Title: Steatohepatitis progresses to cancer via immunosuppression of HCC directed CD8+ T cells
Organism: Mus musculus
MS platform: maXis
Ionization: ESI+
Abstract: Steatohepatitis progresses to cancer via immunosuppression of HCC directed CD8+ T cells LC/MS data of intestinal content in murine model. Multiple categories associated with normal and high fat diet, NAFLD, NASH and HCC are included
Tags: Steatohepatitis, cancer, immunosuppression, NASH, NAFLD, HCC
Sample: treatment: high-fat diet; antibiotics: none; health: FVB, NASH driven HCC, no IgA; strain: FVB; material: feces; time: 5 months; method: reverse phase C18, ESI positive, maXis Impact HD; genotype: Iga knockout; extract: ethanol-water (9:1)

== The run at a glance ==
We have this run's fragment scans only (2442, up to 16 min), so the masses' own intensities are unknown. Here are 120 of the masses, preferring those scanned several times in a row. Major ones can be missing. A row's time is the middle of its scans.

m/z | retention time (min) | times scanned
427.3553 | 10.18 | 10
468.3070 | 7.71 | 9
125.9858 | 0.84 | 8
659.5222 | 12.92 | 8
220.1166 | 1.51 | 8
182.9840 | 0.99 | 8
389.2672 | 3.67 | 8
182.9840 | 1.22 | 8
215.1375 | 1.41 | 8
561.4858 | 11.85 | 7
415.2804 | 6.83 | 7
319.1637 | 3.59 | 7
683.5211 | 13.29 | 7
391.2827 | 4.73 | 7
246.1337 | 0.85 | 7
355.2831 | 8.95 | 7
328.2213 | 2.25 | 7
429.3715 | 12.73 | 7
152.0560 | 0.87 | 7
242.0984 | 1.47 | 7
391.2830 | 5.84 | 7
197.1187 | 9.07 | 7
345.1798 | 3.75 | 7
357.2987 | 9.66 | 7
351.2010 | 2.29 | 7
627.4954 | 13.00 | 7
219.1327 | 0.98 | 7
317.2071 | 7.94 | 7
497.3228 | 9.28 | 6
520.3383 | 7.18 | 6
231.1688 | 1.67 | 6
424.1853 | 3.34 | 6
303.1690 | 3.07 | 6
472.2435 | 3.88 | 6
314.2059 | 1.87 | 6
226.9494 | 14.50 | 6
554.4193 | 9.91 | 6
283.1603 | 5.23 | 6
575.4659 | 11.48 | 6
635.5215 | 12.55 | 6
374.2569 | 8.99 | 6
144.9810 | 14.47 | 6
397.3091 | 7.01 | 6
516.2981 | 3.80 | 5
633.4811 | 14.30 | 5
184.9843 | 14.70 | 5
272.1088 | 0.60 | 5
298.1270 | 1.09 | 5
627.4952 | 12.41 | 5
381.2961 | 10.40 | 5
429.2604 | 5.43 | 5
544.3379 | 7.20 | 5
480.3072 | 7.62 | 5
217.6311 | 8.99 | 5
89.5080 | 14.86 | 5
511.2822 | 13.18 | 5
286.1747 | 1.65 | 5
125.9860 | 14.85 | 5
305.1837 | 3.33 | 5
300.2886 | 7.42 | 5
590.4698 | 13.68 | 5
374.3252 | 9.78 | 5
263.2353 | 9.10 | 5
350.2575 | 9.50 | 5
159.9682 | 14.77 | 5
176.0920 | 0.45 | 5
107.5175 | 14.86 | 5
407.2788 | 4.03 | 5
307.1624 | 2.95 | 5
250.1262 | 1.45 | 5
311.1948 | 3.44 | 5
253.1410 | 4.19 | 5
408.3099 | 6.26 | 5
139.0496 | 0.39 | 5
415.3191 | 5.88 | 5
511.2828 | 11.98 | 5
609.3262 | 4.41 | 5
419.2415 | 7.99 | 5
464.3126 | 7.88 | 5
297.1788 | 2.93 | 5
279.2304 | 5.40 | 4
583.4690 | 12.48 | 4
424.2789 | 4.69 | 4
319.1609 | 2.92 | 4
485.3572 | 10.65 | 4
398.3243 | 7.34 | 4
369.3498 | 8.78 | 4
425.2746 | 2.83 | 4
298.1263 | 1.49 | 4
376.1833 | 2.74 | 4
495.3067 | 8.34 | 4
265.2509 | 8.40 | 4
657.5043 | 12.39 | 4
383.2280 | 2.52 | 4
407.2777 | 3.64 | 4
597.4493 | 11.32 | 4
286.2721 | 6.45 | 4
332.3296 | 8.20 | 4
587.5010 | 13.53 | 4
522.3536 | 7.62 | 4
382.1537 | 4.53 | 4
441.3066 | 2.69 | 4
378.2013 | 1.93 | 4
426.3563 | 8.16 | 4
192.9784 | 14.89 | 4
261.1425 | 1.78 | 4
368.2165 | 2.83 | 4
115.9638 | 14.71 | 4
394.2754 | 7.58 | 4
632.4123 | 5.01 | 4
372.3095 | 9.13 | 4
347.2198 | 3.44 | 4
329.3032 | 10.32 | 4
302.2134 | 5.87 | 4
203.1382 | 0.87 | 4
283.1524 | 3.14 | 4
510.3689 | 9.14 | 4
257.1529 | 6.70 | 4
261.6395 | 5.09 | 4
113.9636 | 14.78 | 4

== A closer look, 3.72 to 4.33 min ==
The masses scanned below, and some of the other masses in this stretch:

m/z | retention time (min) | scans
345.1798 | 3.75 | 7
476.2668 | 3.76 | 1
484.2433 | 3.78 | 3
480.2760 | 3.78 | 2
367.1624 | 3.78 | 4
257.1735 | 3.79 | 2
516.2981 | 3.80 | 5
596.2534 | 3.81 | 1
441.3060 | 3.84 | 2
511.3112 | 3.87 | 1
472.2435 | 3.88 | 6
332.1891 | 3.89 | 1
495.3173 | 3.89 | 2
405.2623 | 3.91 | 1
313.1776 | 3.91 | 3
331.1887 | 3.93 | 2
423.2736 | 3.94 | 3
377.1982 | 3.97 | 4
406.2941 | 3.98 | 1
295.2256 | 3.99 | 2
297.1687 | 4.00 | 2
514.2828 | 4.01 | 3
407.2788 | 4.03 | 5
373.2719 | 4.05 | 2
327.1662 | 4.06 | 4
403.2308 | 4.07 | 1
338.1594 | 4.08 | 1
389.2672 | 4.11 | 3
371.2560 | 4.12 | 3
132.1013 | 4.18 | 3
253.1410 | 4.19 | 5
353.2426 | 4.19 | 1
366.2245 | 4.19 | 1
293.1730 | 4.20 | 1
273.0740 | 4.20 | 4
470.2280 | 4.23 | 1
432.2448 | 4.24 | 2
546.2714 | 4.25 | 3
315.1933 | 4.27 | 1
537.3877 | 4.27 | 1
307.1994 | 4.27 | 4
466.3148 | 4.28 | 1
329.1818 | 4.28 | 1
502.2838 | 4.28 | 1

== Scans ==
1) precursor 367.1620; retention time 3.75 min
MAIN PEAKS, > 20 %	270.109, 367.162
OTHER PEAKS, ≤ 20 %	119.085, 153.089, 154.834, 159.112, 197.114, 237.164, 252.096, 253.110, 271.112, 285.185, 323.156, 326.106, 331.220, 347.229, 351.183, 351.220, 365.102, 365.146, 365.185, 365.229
Tentative composition C19H24N2NaO4+. A better scan would help confirm this. Confidence 0.72.
Peaks:
- 119.085: C9H11+
- 197.114: C9H18NaO3+
- 237.164: C18H21+
- 252.096: C14H15NNaO2+
- 367.162: precursor

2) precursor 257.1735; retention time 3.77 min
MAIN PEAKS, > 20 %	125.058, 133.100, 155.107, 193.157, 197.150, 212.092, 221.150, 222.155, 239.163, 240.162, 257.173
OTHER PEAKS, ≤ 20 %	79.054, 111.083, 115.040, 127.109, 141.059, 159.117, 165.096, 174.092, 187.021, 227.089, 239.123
Tentative composition C14H25O4+.

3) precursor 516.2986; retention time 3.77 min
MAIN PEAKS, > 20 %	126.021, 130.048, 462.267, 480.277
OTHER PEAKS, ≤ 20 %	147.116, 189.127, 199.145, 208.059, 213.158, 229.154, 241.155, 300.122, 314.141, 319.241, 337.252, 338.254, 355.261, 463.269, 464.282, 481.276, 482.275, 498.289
Tentative: taurohyocholic acid (C26H45NO7S, [M+H]+), C(=O)(CCC(C)C1CCC2C3C(O)C(O)C4CC(O)CCC4(C)C3CCC12C)NCCS(=O)(=O)O, or a close isomer. (Lipids and lipid-like molecules / Steroids and steroid derivatives).
Peaks:
- 126.021: C2H8NO3S+
- 462.267: C26H40NO4S+ (loss of 3 H2O)
- 480.277: C26H42NO5S+ (loss of 2 H2O)
- 498.289: C26H44NO6S+ (loss of H2O)

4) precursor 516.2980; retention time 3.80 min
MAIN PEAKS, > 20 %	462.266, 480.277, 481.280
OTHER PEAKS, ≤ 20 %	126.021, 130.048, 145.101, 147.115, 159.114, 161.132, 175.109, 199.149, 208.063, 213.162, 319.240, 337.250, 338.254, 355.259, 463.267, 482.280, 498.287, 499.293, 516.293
Formula C26H45NO7S, ion [M+H]+. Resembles taurohyocholic acid (CC(CCC(=O)NCCS(=O)(=O)O)C1CCC2C3C(O)C(O)C4CC(O)CCC4(C)C3CCC12C) but not peak for peak; possibly an isomer.
Peaks:
- 126.021: C2H8NO3S+
- 319.240: C24H31+
- 337.250: C24H33O+
- 355.259: C24H35O2+
- 462.266: C26H40NO4S+ (loss of 3 H2O)
- 480.277: C26H42NO5S+ (loss of 2 H2O)
- 498.287: C26H44NO6S+ (loss of H2O)
- 516.293: precursor

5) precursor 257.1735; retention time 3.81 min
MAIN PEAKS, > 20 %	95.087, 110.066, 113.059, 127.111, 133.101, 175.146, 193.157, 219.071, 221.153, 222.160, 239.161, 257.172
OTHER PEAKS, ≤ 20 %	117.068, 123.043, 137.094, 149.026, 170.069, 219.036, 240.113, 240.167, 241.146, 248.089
Tentative composition C14H25O4+. Confidence 0.81.
Peaks:
- 113.059: C6H9O2+
- 117.068: C9H9+
- 123.043: C7H7O2+
- 127.111: C8H15O+
- 133.101: C10H13+
- 137.094: C9H13O+
- 175.146: C13H19+
- 193.157: C13H21O+ (loss of CH2O2 + H2O)
- 221.153: C14H21O2+ (loss of 2 H2O)
- 239.161: C14H23O3+ (loss of H2O)
- 257.172: precursor

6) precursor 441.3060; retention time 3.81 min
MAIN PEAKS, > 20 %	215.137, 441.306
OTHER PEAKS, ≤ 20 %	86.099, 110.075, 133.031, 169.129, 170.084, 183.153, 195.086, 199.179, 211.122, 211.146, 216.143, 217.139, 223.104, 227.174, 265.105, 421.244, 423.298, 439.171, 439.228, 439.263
Ion C22H41N4O5+, likely [M+H]+ of C22H40N4O5; structure open. Confidence 0.93. Likely class: Polypeptides.
Peaks:
- 199.179: C11H23N2O+
- 211.122: C14H15N2+
- 215.137: C10H19N2O3+
- 227.174: C12H23N2O2+
- 441.306: precursor
Chance of each structure for C22H40N4O5 [M+H]+:
- CC(C)CC(N)C(=O)NC(CC(C)C)C(=O)N1CCCC1C(=O)NC(C(=O)O)C(C)C (in silico), p=0.05
- CCC(C)C(NC(=O)C(N)CC(C)C)C(=O)N1CCCC1C(=O)NC(C(=O)O)C(C)C (in silico), p=0.03
- CCC(C)C(N)C(=O)NC(CC(C)C)C(=O)N1CCCC1C(=O)NC(C(=O)O)C(C)C (in silico), p=0.03
- not listed, p=0.89

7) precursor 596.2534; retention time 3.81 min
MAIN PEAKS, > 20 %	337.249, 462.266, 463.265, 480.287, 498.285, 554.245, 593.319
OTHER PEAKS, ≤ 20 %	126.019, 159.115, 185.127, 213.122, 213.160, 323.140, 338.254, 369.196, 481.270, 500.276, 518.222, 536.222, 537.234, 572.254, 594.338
Ion C26H46NO10S2+, likely [M+H]+ of C26H45NO10S2; structure open. Confidence 0.75. Likely class: Steroids and steroid derivatives.
Peaks:
- 126.019: C5H4NO3+
- 159.115: C12H15+
- 213.160: C16H21+
- 323.140: C24H19O+
- 337.249: C24H33O+
- 338.254: C16H36NO6+
- 463.265: C23H43O7S+
- 498.285: C26H44NO6S+ (loss of H2O4S)
- 518.222: C24H40NO7S2+ (loss of C2H6O3)
- 554.245: C24H44NO9S2+ (loss of C2H2O)
Chance of each structure for C26H45NO10S2 [M+H]+:
- 3-Sulfocholyltaurine, CC(CCC(=O)NCCS(=O)(=O)O)C1CCC2C3C(O)CC4CC(OS(=O)(=O)O)CCC4(C)C3CC(O)C12C, p=0.31
- CC(CCC(=O)NCCS(=O)(=O)O)C1CCC2C3C(OS(=O)(=O)O)CC4CC(O)CCC4(C)C3CC(O)C12C, p=0.15
- CC(CCC(=O)NCCS(=O)(=O)O)C1CCC2C3C(OS(=O)(=O)O)C(O)C4CC(O)CCC4(C)C3CCC12C, p=0.06
- not listed, p=0.48

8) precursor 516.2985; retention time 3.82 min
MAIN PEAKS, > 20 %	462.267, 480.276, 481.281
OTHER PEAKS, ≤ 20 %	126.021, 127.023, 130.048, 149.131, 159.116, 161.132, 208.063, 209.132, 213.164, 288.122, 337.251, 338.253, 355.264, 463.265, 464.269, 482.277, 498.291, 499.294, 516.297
Formula C26H45NO7S, ion [M+H]+. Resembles taurohyocholic acid (CC(CCC(=O)NCCS(=O)(=O)O)C1CCC2C3C(O)C(O)C4CC(O)CCC4(C)C3CCC12C) but not peak for peak; possibly an isomer. Compound class: Steroids and steroid derivatives.
Peaks:
- 126.021: C2H8NO3S+
- 462.267: C26H40NO4S+ (loss of 3 H2O)
- 463.265: C23H43O7S+ (loss of C3H3N)
- 480.276: C26H42NO5S+ (loss of 2 H2O)
- 516.297: precursor

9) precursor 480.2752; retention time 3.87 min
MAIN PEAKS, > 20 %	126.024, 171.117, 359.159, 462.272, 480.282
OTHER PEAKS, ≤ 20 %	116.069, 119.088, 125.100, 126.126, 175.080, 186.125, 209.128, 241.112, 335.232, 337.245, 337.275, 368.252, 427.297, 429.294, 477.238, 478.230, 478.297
By mass alone: 126.126 C8H16N+, 116.069 C5H10NO2+. No formula scored well. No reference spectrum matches.

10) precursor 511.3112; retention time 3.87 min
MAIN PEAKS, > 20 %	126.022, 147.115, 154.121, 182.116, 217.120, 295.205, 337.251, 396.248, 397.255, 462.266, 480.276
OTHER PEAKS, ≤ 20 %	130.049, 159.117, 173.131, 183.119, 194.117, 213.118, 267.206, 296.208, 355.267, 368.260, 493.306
Ion C25H43N4O7+, likely [M+H]+ of C25H42N4O7; structure open. Confidence 0.89.
Peaks:
- 130.049: C5H8NO3+
- 147.115: C11H15+
- 154.121: C9H16NO+
- 159.117: C12H15+
- 173.131: C13H17+
- 182.116: C10H16NO2+
- 194.117: C11H16NO2+
- 213.118: C5H17N4O5+
- 267.206: C15H27N2O2+
- 355.267: C18H35N4O3+
- 368.260: C17H38NO7+
- 396.248: C20H34N3O5+

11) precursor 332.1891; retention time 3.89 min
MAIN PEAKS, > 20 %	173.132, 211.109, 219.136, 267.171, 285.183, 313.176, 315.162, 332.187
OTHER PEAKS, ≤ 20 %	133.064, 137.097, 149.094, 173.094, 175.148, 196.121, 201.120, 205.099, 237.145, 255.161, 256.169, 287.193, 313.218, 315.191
Tentative composition C16H30NO4S+. The call may need more than this one scan.

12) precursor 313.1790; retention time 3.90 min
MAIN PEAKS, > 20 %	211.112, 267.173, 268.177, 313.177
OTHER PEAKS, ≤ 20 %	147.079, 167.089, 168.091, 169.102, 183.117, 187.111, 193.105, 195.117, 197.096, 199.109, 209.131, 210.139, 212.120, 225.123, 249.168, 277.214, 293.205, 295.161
The ion is C20H25O3+. Confidence 1.00.
Peaks:
- 183.117: C14H15+
- 187.111: C13H15O+
- 195.117: C15H15+
- 197.096: C14H13O+
- 199.109: C14H15O+
- 209.131: C16H17+
- 211.112: C15H15O+
- 267.173: C19H23O+ (loss of CH2O2)
- 313.177: precursor

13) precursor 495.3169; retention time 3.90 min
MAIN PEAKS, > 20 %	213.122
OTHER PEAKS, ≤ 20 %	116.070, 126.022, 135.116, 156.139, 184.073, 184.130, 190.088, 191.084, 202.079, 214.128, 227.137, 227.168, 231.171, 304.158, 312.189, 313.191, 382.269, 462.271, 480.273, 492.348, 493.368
Tentative composition C25H43N4O6+. Confidence 0.62.
Peaks:
- 116.070: C5H10NO2+
- 202.079: C7H12N3O4+
- 213.122: C10H17N2O3+
- 312.189: C15H26N3O4+

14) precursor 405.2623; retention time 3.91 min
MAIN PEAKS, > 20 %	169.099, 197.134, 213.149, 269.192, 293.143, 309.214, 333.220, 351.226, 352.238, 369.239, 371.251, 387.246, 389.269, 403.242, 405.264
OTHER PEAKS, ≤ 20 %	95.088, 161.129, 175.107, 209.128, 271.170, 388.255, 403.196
The ion is C24H37O5+.

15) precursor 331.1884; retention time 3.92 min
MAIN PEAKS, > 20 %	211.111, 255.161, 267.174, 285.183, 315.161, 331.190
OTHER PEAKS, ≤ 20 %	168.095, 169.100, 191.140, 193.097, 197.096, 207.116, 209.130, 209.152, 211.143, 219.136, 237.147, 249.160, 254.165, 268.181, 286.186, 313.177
The ion is C20H27O4+. A better scan would help confirm this. Confidence 0.90.
Peaks:
- 169.100: C13H13+
- 191.140: C13H19O+
- 197.096: C14H13O+
- 209.130: C16H17+
- 209.152: C13H21O2+
- 211.111: C15H15O+
- 219.136: C14H19O2+
- 237.147: C14H21O3+ (loss of C6H6O)
- 249.160: C19H21+
- 267.174: C19H23O+ (loss of CH2O2 + H2O)
- 285.183: C19H25O2+ (loss of CH2O2)
- 313.177: C20H25O3+ (loss of H2O)
- 331.190: precursor

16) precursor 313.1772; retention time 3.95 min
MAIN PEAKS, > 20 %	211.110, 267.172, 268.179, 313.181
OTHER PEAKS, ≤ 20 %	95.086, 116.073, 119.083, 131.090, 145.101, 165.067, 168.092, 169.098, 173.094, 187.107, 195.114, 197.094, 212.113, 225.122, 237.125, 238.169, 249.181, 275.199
Tentative composition C20H25O3+. A better scan would help confirm this. Confidence 0.66.
Peaks:
- 95.086: C7H11+
- 145.101: C11H13+
- 165.067: C13H9+
- 173.094: C12H13O+
- 197.094: C14H13O+
- 211.110: C15H15O+
- 237.125: C17H17O+ (loss of C3H8O2)
- 267.172: C19H23O+ (loss of CH2O2)
- 313.181: precursor

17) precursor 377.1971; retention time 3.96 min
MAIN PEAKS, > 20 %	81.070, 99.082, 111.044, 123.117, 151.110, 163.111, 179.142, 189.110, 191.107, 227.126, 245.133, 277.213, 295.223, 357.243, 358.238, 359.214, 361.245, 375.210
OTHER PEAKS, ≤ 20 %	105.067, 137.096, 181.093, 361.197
By mass alone: 123.117 C9H15+, 81.070 C6H9+. Ranked ion formulas (unconfirmed): C18H33O6S+ 0.21. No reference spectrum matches.

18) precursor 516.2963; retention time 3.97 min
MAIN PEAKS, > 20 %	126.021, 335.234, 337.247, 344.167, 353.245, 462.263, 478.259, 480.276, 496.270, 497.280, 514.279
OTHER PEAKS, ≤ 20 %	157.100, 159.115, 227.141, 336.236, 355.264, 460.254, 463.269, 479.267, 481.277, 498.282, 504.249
Likely taurohyocholic acid, CC(CCC(=O)NCCS(=O)(=O)O)C1CCC2C3C(O)C(O)C4CC(O)CCC4(C)C3CCC12C or a close isomer (C26H45NO7S, [M+H]+). Confidence 0.76. Likely class: Steroids and steroid derivatives.
Peaks:
- 126.021: C2H8NO3S+
- 157.100: C12H13+
- 159.115: C12H15+
- 227.141: C16H19O+
- 335.234: C24H31O+
- 344.167: C16H26NO7+
- 462.263: C26H40NO4S+ (loss of 3 H2O)
- 480.276: C26H42NO5S+ (loss of 2 H2O)
- 498.282: C26H44NO6S+ (loss of H2O)
Chance of each structure for C26H45NO7S [M+H]+:
- taurohyocholic acid, CC(CCC(=O)NCCS(=O)(=O)O)C1CCC2C3C(O)C(O)C4CC(O)CCC4(C)C3CCC12C, p=0.25
- CC(CCC(=O)NCCS(=O)(=O)O)C1CCC2C3CC(O)C4CC(O)CCC4(C)C3CC(O)C12C, p=0.05
- CC(CCC(=O)NCCS(=O)(=O)O)C1CCC2C3(O)CCC4CC(O)CCC4(C)C3CC(O)C12C, p=0.03
- not listed, p=0.67

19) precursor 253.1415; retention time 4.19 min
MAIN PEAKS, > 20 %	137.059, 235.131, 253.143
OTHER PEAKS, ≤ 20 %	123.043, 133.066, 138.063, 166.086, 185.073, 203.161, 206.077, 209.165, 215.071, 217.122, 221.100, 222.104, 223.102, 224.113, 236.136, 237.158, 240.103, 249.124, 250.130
Tentative composition C14H21O4+. A better scan would help confirm this. Confidence 0.72.
Peaks:
- 137.059: C8H9O2+
- 217.122: C14H17O2+ (loss of 2 H2O)
- 235.131: C14H19O3+ (loss of H2O)
- 253.143: precursor

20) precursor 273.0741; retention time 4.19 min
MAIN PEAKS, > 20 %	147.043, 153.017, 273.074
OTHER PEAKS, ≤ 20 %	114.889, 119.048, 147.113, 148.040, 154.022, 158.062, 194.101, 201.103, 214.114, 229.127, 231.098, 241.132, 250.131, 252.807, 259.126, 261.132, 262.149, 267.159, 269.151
Ion C15H13O5+, likely [M+H]+ of C15H12O5; structure open.

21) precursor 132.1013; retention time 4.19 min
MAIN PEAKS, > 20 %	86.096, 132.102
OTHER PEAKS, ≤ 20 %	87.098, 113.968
Tentatively Leucine, CC(C)CC(N)C(=O)O or a related isomer (C6H13NO2, [M+H]+). Confidence 0.61. Likely class: Carboxylic acids and derivatives.
Peaks:
- 86.096: C5H12N+ (loss of CH2O2)
- 132.102: precursor

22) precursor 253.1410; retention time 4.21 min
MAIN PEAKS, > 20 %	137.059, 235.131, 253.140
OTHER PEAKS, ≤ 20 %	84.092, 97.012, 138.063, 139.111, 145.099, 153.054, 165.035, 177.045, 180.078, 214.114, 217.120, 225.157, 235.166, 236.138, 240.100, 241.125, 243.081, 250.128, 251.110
Tentative composition C14H21O4+. A better scan would help confirm this. Confidence 0.75.
Peaks:
- 137.059: C8H9O2+
- 139.111: C9H15O+
- 217.120: C14H17O2+ (loss of 2 H2O)
- 235.131: C14H19O3+ (loss of H2O)
- 253.140: precursor

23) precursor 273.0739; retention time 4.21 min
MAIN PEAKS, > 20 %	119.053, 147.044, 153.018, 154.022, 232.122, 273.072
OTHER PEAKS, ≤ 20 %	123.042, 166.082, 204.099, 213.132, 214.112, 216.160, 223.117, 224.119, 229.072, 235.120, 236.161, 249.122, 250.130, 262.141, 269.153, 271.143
Tentative composition C15H13O5+.

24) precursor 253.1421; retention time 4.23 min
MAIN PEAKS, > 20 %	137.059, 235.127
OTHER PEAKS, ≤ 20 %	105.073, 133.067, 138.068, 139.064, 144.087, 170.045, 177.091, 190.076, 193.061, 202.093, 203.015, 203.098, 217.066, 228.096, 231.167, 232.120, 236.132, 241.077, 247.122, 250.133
Tentative composition C14H21O4+.

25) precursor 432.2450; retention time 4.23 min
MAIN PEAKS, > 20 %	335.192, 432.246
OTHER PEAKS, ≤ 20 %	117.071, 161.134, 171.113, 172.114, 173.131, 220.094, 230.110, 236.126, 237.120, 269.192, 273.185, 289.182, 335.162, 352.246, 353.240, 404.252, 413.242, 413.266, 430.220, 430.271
Tentative composition C21H35N3NaO5+. A better scan would help confirm this. Confidence 0.66.
Peaks:
- 117.071: C9H9+
- 273.185: C18H25O2+
- 404.252: C20H35N3NaO4+ (loss of CO)
- 432.246: precursor

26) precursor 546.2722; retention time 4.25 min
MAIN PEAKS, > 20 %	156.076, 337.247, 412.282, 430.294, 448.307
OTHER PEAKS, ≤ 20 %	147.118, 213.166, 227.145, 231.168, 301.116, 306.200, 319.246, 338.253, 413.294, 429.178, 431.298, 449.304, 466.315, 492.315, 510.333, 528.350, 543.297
Tentative composition C26H44NO9S+. Confidence 0.58. Likely class: Steroids and steroid derivatives.
Peaks:
- 147.118: C8H19S+
- 213.166: C13H25S+
- 227.145: C13H23OS+
- 412.282: C23H42NO3S+
- 430.294: C23H44NO4S+
- 448.307: C26H42NO5+ (loss of H2O4S)
- 466.315: C26H44NO6+ (loss of SO3)
Chance of each structure for C26H43NO9S [M+H]+:
- CC(CCC(=O)NCC(=O)O)C1CCC2C3C(OS(=O)(=O)O)CC4CC(O)CCC4(C)C3CC(O)C12C, p=0.15
- CC(CCC(=O)NCC(=O)O)C1CCC2C3C(O)CC4CC(OS(=O)(=O)O)CCC4(C)C3CC(O)C12C, p=0.06
- Cholane glycine derivative, CC(CCC(=O)NCC(=O)O)C1CCC2C3C(O)CC4CC(O)CCC4(C)C3CC(OS(=O)(=O)O)C12C, p=0.03
- not listed, p=0.76

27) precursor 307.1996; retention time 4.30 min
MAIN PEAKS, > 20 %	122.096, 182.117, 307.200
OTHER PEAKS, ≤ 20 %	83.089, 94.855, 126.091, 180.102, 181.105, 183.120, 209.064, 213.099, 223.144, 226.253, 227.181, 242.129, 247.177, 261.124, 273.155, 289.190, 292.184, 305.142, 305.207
Ion C17H27N2O3+, likely [M+H]+ of C17H26N2O3; structure open. A better scan would help confirm this. Confidence 0.72.
Peaks:
- 122.096: C8H12N+
- 126.091: C7H12NO+
- 180.102: C10H14NO2+
- 182.117: C10H16NO2+
- 223.144: C12H19N2O2+ (loss of C5H8O)
- 247.177: C15H23N2O+ (loss of C2H4O2)
- 289.190: C17H25N2O2+ (loss of H2O)
- 307.200: precursor

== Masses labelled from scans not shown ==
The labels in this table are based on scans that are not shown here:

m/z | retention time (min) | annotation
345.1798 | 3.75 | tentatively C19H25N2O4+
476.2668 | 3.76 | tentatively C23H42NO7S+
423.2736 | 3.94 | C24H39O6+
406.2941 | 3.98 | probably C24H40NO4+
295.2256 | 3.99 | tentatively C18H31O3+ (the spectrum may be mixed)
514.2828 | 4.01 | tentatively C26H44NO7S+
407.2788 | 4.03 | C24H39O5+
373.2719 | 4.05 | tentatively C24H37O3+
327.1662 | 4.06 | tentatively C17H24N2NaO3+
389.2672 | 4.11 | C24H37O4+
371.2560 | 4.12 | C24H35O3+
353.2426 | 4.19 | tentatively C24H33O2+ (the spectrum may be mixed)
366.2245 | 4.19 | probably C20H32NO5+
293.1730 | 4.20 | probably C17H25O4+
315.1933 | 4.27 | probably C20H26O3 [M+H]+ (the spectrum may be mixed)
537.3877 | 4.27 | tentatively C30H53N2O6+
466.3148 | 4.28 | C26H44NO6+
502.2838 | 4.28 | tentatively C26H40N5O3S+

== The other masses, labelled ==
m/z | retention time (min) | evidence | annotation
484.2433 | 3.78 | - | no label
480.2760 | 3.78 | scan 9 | no label
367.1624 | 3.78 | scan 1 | tentatively C19H24N2NaO4+
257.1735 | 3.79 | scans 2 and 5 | tentatively C14H25O4+
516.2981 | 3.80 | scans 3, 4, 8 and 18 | likely taurohyocholic acid or an isomer, C26H45NO7S [M+H]+
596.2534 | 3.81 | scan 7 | probably C26H45NO10S2 [M+H]+
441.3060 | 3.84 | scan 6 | probably C22H40N4O5 [M+H]+
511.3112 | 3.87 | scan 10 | probably C25H42N4O7 [M+H]+
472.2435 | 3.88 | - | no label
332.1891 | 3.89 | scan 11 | tentatively C16H30NO4S+
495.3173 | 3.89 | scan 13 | tentatively C25H43N4O6+
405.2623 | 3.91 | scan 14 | probably C24H37O5+
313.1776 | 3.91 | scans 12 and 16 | C20H25O3+
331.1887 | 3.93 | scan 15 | probably C20H27O4+
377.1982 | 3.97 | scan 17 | no label
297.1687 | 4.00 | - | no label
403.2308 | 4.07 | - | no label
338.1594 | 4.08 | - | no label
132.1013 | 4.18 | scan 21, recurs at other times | tentatively Leucine or an isomer, C6H13NO2 [M+H]+ (perhaps background, or a peak's tail)
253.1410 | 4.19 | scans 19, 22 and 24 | tentatively C14H21O4+
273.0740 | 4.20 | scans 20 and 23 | probably C15H12O5 [M+H]+
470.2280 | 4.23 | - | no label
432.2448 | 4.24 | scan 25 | tentatively C21H35N3NaO5+
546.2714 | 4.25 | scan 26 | tentatively C26H44NO9S+
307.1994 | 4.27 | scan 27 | probably C17H26N2O3 [M+H]+
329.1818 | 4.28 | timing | probably [M+Na]+ of the molecule that gives 307.1994 (C17H26N2O3)

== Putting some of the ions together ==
- At 4.27 min, 2 masses probably come from one molecule, C17H26N2O3: 307.1994 [M+H]+ and 329.1818 [M+Na]+.